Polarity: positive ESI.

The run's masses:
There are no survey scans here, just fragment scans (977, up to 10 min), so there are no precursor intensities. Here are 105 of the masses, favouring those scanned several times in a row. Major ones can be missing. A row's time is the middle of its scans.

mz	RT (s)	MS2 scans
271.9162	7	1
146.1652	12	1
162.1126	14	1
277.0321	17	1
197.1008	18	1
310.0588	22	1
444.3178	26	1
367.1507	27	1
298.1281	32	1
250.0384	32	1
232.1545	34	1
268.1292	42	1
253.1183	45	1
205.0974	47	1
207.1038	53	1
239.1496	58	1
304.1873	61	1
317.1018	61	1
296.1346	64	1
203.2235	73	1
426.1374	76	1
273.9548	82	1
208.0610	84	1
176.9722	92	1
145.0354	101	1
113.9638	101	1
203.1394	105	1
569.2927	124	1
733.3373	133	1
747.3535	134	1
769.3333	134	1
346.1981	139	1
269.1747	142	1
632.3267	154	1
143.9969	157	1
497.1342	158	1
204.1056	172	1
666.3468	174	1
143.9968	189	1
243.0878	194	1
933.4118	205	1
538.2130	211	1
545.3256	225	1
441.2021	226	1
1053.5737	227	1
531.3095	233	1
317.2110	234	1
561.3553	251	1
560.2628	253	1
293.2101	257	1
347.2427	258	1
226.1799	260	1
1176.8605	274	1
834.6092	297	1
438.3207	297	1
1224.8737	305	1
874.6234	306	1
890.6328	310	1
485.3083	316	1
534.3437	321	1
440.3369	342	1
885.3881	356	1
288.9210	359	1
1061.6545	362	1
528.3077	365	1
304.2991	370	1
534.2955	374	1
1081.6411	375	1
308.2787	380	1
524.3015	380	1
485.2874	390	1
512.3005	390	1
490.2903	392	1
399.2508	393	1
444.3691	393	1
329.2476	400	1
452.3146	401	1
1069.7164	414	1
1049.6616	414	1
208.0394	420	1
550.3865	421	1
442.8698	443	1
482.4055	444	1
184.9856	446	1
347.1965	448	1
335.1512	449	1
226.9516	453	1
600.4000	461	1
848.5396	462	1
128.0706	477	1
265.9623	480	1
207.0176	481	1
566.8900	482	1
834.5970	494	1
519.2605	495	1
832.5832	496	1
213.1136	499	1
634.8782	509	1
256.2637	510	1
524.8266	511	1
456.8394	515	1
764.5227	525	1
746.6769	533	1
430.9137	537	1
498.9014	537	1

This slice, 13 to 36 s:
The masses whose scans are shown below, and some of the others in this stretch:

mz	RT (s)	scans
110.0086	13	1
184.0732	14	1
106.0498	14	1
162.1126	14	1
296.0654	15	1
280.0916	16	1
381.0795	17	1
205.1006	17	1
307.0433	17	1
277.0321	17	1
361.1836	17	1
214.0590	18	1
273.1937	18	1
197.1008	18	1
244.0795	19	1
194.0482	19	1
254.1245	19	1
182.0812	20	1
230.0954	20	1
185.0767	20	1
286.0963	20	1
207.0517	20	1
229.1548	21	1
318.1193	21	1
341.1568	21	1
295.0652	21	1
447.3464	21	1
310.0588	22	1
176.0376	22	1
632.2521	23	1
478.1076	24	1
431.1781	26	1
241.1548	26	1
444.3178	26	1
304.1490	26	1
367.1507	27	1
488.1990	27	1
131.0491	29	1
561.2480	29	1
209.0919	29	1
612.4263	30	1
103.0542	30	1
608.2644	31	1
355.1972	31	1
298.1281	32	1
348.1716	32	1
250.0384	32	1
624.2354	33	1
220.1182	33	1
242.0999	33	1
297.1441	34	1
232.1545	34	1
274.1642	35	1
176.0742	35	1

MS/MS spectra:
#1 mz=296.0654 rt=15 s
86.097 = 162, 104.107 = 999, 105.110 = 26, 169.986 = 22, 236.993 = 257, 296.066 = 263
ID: Likely Glycero-3-phosphocholine, C[N+](C)(C)CCOP(=O)([O-])OCC(O)CO (C8H20NO6P, [M+K]+). Estimated probability 0.87. Class: Glycerophospholipids.
Structure candidates for C8H20NO6P [M+K]+, most likely first: Glycero-3-phosphocholine, C[N+](C)(C)CCOP(=O)([O-])OCC(O)CO 87%; something else 13%
Peak formulas, by exact mass: 86.097: C5H12N+; 104.107: C5H14NO+ choline; 236.993: C5H11KO6P+ (loss of C3H9N); 296.066: C8H20KNO6P+ (precursor)

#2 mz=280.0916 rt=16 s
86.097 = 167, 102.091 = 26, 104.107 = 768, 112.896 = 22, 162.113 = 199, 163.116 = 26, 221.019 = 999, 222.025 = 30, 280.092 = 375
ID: Elutes with scan 1, and together they fit one molecule, C8H20NO6P, as [M+K]+ there and [M+Na]+ here. C8H20NO6P, seen as [M+Na]+. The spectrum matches Glycero-3-phosphocholine, C[N+](C)(C)CCOP(=O)([O-])OCC(O)CO (MSI level 2).
Peak formulas, by exact mass: 86.097: C5H12N+; 104.107: C5H14NO+ choline; 221.019: C5H11NaO6P+ (loss of C3H9N); 280.092: C8H20NNaO6P+ (precursor)

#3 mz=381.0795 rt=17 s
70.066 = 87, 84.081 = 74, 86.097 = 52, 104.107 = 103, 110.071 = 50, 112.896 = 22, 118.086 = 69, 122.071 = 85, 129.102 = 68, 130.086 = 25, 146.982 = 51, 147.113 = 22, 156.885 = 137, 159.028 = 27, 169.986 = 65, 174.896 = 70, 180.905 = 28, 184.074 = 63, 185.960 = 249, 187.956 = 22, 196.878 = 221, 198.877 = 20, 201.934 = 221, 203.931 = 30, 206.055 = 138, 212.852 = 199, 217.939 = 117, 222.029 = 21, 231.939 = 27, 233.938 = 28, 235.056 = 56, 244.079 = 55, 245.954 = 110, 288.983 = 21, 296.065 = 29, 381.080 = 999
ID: Likely inorganic or metal-containing ion. Estimated probability 0.80.

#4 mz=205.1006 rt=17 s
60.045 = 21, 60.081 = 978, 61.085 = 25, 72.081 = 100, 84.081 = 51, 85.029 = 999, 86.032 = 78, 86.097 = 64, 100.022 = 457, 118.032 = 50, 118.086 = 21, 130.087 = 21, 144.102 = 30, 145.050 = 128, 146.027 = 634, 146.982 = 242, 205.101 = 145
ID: Mass differences fit C3H9N to 146.027. Small ions: 86.097 C5H12N+, 85.029 C4H5O2+, 84.081 C5H10N+, 72.081 C4H10N+, 60.081 C3H10N+. Often a marker: 85.029 (the acylcarnitine marker); isomers are possible. Formula candidates: C8H17N2O2S+ 0.43.

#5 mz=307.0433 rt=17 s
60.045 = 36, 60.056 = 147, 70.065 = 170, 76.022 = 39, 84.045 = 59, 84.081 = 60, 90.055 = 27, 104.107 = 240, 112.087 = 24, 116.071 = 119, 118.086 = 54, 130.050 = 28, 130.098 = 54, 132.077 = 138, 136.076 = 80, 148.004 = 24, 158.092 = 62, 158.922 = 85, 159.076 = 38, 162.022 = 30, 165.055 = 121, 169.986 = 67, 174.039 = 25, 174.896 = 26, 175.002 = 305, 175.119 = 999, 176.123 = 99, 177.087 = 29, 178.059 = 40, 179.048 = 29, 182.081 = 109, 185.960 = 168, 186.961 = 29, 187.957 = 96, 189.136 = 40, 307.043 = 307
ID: Mass differences fit C5H8O4 to 175.002. Small ions: 158.092 C6H12N3O2+, 116.071 C5H10NO2+, 104.107 C5H14NO+, 84.081 C5H10N+, 84.045 C4H6NO+, 70.065 C4H8N+. Often a marker: 104.107 (choline), 70.065 (proline immonium); isomers are possible.

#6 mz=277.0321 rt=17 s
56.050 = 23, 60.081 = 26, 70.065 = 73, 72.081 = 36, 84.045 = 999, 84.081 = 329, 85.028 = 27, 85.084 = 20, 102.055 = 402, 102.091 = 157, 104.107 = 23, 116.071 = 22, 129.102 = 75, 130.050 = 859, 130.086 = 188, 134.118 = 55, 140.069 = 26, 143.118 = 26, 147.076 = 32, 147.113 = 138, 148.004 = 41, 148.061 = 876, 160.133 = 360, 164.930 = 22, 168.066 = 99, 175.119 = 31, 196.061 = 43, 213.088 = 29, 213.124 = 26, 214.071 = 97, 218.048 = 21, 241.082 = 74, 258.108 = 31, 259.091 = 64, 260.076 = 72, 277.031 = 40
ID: Small ions: 130.050 C5H8NO3+, 102.055 C4H8NO2+, 84.045 C4H6NO+, 70.065 C4H8N+. Often a marker: 84.045 (glutamate or glutamine fragment); isomers are possible.

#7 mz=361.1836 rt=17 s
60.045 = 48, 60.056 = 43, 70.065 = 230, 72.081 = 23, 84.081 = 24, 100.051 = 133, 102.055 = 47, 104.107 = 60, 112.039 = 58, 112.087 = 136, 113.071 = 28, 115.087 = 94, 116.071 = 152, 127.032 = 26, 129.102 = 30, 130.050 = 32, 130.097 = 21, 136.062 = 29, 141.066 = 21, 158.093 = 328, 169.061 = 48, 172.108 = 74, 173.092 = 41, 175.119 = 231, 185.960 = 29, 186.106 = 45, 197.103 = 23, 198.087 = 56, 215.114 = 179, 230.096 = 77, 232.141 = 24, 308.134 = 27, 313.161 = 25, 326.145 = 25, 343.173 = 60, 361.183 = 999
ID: Tentative composition C13H25N6O6+. Estimated probability 0.69.
Peak formulas, by exact mass: 60.045: C2H6NO+; 70.065: C4H8N+; 72.081: C4H10N+; 84.081: C5H10N+; 100.051: C3H6N3O+; 102.055: C4H8NO2+; 104.107: C5H14NO+; 112.039: C5H6NO2+; 112.087: C5H10N3+; 113.071: C5H9N2O+; 115.087: C5H11N2O+; 116.071: C5H10NO2+; 129.102: C6H13N2O+; 130.050: C5H8NO3+; 130.097: C5H12N3O+; 136.062: C5H6N5+; 141.066: C6H9N2O2+; 158.093: C6H12N3O2+; 169.061: C7H9N2O3+; 172.108: C7H14N3O2+; 173.092: C7H13N2O3+; 175.119: C6H15N4O2+; 197.103: C8H13N4O2+; 198.087: C8H12N3O3+; 215.114: C8H15N4O3+; 232.141: C8H18N5O3+; 313.161: C12H21N6O4+ (loss of CH4O2); 326.145: C13H20N5O5+ (loss of H2O + NH3); 343.173: C13H23N6O5+ (loss of H2O); 361.183: C13H25N6O6+ (precursor)

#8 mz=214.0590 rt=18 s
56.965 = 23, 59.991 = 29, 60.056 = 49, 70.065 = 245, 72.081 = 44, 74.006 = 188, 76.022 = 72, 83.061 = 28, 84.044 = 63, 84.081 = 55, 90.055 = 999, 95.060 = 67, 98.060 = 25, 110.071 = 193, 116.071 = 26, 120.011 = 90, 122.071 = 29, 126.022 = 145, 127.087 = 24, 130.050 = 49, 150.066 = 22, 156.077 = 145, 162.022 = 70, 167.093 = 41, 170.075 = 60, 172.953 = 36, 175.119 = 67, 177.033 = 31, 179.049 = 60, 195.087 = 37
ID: Tentative composition C6H13KN3O3+. This scan alone may not settle the call. Estimated probability 0.74.
Structure candidates for C6H13N3O3 [M+K]+, most likely first: Citrulline, NC(=O)NCCCC(N)C(=O)O 18%; something else 82%
Peak formulas, by exact mass: 70.065: C4H8N+; 72.081: C4H10N+; 84.044: C4H6NO+; 84.081: C5H10N+; 90.055: C3H8NO2+; 95.060: C5H7N2+; 110.071: C5H8N3+; 130.050: C5H8NO3+ (loss of CH5KN2); 156.077: C6H10N3O2+

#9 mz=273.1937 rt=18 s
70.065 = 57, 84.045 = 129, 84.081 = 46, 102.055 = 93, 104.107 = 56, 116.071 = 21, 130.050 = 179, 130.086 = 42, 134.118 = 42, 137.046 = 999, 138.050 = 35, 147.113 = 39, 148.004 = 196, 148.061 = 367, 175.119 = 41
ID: Small ions: 130.050 C5H8NO3+, 104.107 C5H14NO+, 102.055 C4H8NO2+, 84.045 C4H6NO+, 70.065 C4H8N+.

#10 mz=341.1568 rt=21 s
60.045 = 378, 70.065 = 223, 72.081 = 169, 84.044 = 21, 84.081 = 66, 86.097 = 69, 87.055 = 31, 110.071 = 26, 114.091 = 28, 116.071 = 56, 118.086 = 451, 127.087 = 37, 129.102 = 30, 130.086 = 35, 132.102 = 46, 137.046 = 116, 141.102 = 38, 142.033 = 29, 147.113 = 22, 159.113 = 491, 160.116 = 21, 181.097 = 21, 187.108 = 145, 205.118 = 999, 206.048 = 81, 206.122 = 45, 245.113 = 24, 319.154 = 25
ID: Small ions: 159.113 C7H15N2O2+, 137.046 C5H5N4O+, 118.086 C5H12NO2+, 116.071 C5H10NO2+, 86.097 C5H12N+, 84.081 C5H10N+, 72.081 C4H10N+, 70.065 C4H8N+, 60.045 C2H6NO+. Often a marker: 70.065 (proline immonium); isomers are possible. Formula candidates: C13H21N6O5+ 0.11.

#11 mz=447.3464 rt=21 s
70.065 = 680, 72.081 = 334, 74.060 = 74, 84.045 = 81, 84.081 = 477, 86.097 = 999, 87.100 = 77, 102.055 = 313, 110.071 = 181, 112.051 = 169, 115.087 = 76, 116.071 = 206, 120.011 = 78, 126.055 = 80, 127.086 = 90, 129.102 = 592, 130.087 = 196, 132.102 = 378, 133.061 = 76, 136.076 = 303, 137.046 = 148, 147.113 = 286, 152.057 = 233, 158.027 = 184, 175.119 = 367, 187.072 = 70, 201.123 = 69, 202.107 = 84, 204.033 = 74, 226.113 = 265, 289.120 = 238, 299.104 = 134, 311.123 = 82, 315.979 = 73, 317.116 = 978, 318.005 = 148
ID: Small ions: 147.113 C6H15N2O2+, 136.076 C8H10NO+, 132.102 C6H14NO2+, 130.087 C6H12NO2+, 126.055 C6H8NO2+, 116.071 C5H10NO2+, 115.087 C5H11N2O+, 112.051 C4H6N3O+, 110.071 C5H8N3+, 102.055 C4H8NO2+, 86.097 C5H12N+, 84.081 C5H10N+, 84.045 C4H6NO+, 74.060 C3H8NO+, 72.081 C4H10N+, 70.065 C4H8N+. Often a marker: 136.076 (tyrosine immonium), 110.071 (histidine immonium), 86.097 (leucine or isoleucine immonium); isomers are possible.

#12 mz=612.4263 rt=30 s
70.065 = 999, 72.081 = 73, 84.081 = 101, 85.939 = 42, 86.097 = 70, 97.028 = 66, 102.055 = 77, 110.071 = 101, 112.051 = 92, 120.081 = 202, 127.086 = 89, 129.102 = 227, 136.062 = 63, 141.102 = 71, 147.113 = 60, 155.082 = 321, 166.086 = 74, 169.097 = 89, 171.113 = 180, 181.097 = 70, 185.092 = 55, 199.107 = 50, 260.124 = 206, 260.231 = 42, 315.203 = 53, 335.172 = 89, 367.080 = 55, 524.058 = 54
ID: Small ions: 171.113 C8H15N2O2+, 147.113 C6H15N2O2+, 141.102 C7H13N2O+, 120.081 C8H10N+, 112.051 C4H6N3O+, 110.071 C5H8N3+, 102.055 C4H8NO2+, 86.097 C5H12N+, 84.081 C5H10N+, 72.081 C4H10N+, 70.065 C4H8N+. Often a marker: 120.081 (phenylalanine immonium), 70.065 (proline immonium); isomers are possible.

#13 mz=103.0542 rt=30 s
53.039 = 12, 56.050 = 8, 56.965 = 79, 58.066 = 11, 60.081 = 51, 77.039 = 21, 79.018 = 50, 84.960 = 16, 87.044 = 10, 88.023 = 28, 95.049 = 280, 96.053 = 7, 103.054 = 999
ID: The ion is C8H7+. Possibly formed in the source.

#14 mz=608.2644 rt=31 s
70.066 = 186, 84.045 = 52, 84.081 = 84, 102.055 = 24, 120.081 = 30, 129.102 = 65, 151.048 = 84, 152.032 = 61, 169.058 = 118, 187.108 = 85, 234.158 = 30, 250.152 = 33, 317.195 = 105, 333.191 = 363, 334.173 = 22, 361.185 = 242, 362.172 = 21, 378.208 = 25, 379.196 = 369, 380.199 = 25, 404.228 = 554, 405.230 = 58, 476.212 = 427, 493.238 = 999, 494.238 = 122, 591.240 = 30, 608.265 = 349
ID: C24H39N7NaO10+; most likely C24H39N7O10 as [M+Na]+. No structure assigned. Estimated probability 0.73.
Peak formulas, by exact mass: 70.066: C4H8N+; 84.045: C4H6NO+; 84.081: C5H10N+; 129.102: C6H13N2O+; 151.048: C5H8N2NaO2+; 169.058: C5H10N2NaO3+; 187.108: C8H15N2O3+; 493.238: C20H34N6NaO7+; 608.265: C24H39N7NaO10+ (precursor)

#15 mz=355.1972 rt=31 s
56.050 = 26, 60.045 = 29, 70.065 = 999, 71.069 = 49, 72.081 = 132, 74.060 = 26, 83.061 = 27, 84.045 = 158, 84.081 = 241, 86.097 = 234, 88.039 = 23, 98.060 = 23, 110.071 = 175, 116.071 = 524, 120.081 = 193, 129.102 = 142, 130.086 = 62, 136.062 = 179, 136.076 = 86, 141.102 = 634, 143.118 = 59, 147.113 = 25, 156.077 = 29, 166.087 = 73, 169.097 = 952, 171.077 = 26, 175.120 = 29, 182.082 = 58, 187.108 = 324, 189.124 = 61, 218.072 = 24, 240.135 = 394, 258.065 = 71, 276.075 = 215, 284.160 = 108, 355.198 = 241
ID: [M+H]+ of C16H26N4O5; probably CC(N)C(=O)N1CCCC1C(=O)NC(C)C(=O)N1CCCC1C(=O)O or a near isomer. Estimated probability 0.74. Class: Polypeptides.
Peak formulas, by exact mass: 70.065: C4H8N+; 72.081: C4H10N+; 84.045: C4H6NO+; 84.081: C5H10N+; 86.097: C5H12N+; 110.071: C5H8N3+; 116.071: C5H10NO2+; 120.081: C8H10N+; 129.102: C6H13N2O+; 130.086: C6H12NO2+; 136.076: C8H10NO+; 141.102: C7H13N2O+; 143.118: C7H15N2O+; 166.087: C9H12NO2+; 169.097: C8H13N2O2+; 182.082: C9H12NO3+; 187.108: C8H15N2O3+; 189.124: C8H17N2O3+; 240.135: C11H18N3O3+; 284.160: C13H22N3O4+ (loss of C3H5NO); 355.198: C16H27N4O5+ (precursor)

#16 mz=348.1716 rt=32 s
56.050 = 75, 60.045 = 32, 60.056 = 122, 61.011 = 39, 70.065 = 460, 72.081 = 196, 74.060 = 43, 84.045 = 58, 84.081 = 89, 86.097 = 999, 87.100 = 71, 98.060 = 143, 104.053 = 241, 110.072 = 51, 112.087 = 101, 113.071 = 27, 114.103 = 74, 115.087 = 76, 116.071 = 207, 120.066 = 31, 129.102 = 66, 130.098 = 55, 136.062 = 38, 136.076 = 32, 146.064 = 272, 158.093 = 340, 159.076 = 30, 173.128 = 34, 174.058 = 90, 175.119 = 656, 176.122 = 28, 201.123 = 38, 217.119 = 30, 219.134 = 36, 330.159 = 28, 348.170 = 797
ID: Tentative composition C13H26N5O4S+. Estimated probability 0.68.
Peak formulas, by exact mass: 56.050: C3H6N+; 70.065: C4H8N+; 72.081: C4H10N+; 74.060: C3H8NO+; 84.045: C4H6NO+; 84.081: C5H10N+; 86.097: C5H12N+; 98.060: C5H8NO+; 104.053: C4H10NS+; 110.072: C5H8N3+; 112.087: C5H10N3+; 114.103: C5H12N3+; 115.087: C5H11N2O+; 116.071: C5H10NO2+; 129.102: C6H13N2O+; 130.098: C5H12N3O+; 146.064: C6H12NOS+; 158.093: C6H12N3O2+; 174.058: C7H12NO2S+; 175.119: C6H15N4O2+; 348.170: C13H26N5O4S+ (precursor)

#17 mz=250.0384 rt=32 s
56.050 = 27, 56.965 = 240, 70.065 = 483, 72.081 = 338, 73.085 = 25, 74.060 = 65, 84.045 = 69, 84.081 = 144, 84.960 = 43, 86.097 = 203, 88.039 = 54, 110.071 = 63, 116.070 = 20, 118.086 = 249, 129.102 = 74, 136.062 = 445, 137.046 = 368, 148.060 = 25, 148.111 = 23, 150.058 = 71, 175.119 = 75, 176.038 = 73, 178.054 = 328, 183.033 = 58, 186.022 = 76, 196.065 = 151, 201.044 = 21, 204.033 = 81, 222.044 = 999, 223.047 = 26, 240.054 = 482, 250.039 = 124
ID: Likely calcium adduct ion: CaC10H12NO4+. This scan alone may not settle the call. Estimated probability 0.92.

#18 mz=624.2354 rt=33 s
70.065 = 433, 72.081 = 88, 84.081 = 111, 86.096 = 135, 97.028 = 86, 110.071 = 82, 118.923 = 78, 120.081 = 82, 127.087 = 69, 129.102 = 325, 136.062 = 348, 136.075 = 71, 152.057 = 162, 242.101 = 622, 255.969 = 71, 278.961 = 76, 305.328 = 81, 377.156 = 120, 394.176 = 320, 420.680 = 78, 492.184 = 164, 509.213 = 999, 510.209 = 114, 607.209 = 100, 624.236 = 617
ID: Formula candidates: C23H38N5O15+ 0.60. The first would be C23H37N5O15 as [M+H]+. If C23H38N5O15+: peaks explained: 607.209 C23H35N4O15+, 394.176 C22H24N3O4+, 377.156 C15H25N2O9+, 255.969 C3H2N3O11+, 152.057 C5H6N5O+, 136.075 C8H10NO+, 136.062 C5H6N5+, 129.102 C6H13N2O+, 127.087 C6H11N2O+, 120.081 C8H10N+, 110.071 C5H8N3+, 97.028 C5H5O2+, 86.096 C5H12N+, 84.081 C5H10N+, 72.081 C4H10N+, 70.065 C4H8N+.

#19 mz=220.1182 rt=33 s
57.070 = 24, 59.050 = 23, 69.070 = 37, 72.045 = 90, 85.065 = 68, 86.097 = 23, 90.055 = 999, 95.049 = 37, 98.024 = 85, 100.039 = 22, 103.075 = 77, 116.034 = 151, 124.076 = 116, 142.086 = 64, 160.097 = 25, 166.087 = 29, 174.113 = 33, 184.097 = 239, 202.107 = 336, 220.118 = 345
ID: [M+H]+, C9H17NO5, C(CC(=O)O)NC(=O)C(O)C(C)(C)CO, pantothenic acid [level 2]. Belongs to Organic oxygen compounds > Organooxygen compounds.
Peak formulas, by exact mass: 57.070: C4H9+; 59.050: C3H7O+; 69.070: C5H9+; 72.045: C3H6NO+; 85.065: C5H9O+; 86.097: C5H12N+; 90.055: C3H8NO2+; 95.049: C6H7O+; 98.024: C4H4NO2+; 100.039: C4H6NO2+; 103.075: C5H11O2+; 116.034: C4H6NO3+; 124.076: C7H10NO+; 142.086: C7H12NO2+ (loss of C2H6O3); 160.097: C7H14NO3+ (loss of C2H4O2); 166.087: C9H12NO2+ (loss of 3 H2O); 174.113: C8H16NO3+ (loss of CH2O2); 184.097: C9H14NO3+ (loss of 2 H2O); 202.107: C9H16NO4+ (loss of H2O); 220.118: C9H18NO5+ (precursor)

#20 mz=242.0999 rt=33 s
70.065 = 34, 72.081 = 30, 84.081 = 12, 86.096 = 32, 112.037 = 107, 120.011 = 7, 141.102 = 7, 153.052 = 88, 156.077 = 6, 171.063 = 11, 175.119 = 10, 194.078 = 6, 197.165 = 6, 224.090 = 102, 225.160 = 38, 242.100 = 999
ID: Appears at about the same time as scan 19, and the two masses fit one molecule, C9H17NO5, as [M+H]+ there and [M+Na]+ here. Likely pantothenic acid, CC(C)(CO)C(O)C(=O)NCCC(=O)O (C9H17NO5, [M+Na]+). Estimated probability 0.81.
Structure candidates for C9H17NO5 [M+Na]+, most likely first: pantothenic acid, CC(C)(CO)C(O)C(=O)NCCC(=O)O 81%; something else 19%
Peak formulas, by exact mass: 70.065: C4H8N+; 72.081: C4H10N+; 84.081: C5H10N+; 86.096: C5H12N+; 112.037: C3H7NNaO2+; 153.052: C6H10NaO3+ (loss of C3H7NO2); 171.063: C6H12NaO4+ (loss of C3H5NO); 224.090: C9H15NNaO4+ (loss of H2O); 242.100: C9H17NNaO5+ (precursor)

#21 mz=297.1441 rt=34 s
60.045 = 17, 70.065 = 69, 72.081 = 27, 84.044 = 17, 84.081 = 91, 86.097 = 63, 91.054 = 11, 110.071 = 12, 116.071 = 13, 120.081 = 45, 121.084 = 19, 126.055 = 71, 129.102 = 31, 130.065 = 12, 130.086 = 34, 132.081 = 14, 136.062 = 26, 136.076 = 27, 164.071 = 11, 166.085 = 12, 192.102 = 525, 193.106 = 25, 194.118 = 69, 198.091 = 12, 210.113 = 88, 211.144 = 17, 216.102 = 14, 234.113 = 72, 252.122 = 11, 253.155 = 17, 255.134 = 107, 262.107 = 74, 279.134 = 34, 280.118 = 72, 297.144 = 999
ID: C14H21N2O5+; most likely C14H20N2O5 as [M+H]+. No structure assigned. Estimated probability 0.91. Class: Carboxylic acids and derivatives. This scan alone may not settle the call.
Structure candidates for C14H20N2O5 [M+H]+, most likely first: CC(=O)NC(CCCCn1cc(O)c(=O)cc1C)C(=O)O (in silico) 7%; CC(=O)NC(CCCCn1ccc(=O)c(O)c1C)C(=O)O (in silico) 5%; CC(=O)NC(CCCCNCC(=O)c1ccco1)C(=O)O (in silico) 4%; something else 84%
Peak formulas, by exact mass: 70.065: C4H8N+; 72.081: C4H10N+; 84.081: C5H10N+; 86.097: C5H12N+; 120.081: C8H10N+; 126.055: C6H8NO2+; 129.102: C6H13N2O+; 130.086: C6H12NO2+; 136.076: C8H10NO+; 192.102: C11H14NO2+; 194.118: C11H16NO2+; 210.113: C11H16NO3+ (loss of C3H5NO2); 234.113: C13H16NO3+ (loss of CH5NO2); 255.134: C12H19N2O4+ (loss of C2H2O); 262.107: C14H16NO4+ (loss of H2O + NH3); 279.134: C14H19N2O4+ (loss of H2O); 280.118: C14H18NO5+ (loss of NH3); 297.144: C14H21N2O5+ (precursor)

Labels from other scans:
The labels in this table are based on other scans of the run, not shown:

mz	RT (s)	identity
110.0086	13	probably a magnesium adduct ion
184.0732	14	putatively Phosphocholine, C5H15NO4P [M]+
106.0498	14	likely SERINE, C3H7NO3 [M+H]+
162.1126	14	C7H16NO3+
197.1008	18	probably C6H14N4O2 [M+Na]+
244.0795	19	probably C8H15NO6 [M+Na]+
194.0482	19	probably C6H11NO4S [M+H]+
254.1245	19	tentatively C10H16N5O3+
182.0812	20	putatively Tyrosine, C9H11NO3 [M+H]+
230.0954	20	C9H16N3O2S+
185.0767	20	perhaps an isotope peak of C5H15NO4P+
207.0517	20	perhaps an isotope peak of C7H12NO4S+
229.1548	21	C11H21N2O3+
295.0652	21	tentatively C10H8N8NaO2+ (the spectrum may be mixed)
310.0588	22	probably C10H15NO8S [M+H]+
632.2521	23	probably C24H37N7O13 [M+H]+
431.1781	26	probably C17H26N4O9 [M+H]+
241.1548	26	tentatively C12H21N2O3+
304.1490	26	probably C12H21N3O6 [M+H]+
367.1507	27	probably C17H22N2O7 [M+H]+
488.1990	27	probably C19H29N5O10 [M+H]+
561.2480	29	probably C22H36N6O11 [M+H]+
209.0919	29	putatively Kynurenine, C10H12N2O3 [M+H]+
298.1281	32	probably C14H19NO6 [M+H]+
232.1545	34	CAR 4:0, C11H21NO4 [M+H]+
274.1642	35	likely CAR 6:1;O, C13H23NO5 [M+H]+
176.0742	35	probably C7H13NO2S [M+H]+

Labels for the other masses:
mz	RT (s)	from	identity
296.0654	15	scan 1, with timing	probably [M+K]+ of the molecule that gives 280.0916 (putatively Glycero-3-phosphocholine)
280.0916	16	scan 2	putatively Glycero-3-phosphocholine, C8H20NO6P [M+Na]+
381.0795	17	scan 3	probably an inorganic or metal-containing ion
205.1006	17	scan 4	unlabelled
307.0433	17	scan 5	unlabelled
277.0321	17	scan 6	unlabelled
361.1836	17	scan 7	tentatively C13H25N6O6+
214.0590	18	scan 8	tentatively C6H13KN3O3+
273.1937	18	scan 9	unlabelled
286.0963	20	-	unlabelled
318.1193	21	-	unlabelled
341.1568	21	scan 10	unlabelled
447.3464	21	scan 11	unlabelled
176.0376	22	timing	probably [M+H-H2O]+ of the molecule that gives 194.0482 (C6H11NO4S)
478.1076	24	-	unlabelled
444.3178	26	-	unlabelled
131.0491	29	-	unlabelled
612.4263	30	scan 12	unlabelled
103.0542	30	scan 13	probably C8H7+
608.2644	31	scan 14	probably C24H39N7O10 [M+Na]+
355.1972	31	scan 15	likely CC(N)C(=O)N1CCCC1C(=O)NC(C)C(=O)N1CCCC1C(=O)O or an isomer, C16H26N4O5 [M+H]+
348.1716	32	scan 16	tentatively C13H26N5O4S+
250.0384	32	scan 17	probably a calcium adduct ion
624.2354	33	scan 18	unlabelled
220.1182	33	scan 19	putatively pantothenic acid, C9H17NO5 [M+H]+
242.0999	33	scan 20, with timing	probably [M+Na]+ of the molecule that gives 220.1182 (putatively pantothenic acid)
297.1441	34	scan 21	probably C14H20N2O5 [M+H]+

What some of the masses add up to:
- At 16 s, 2 masses probably come from one molecule, putatively Glycero-3-phosphocholine (C8H20NO6P): 280.0916 [M+Na]+ and 296.0654 [M+K]+.
- At 19 s, 2 masses probably come from one molecule, C6H11NO4S: 194.0482 [M+H]+ and 176.0376 [M+H-H2O]+.
- At 33 s, 2 masses probably come from one molecule, putatively pantothenic acid (C9H17NO5): 220.1182 [M+H]+ and 242.0999 [M+Na]+.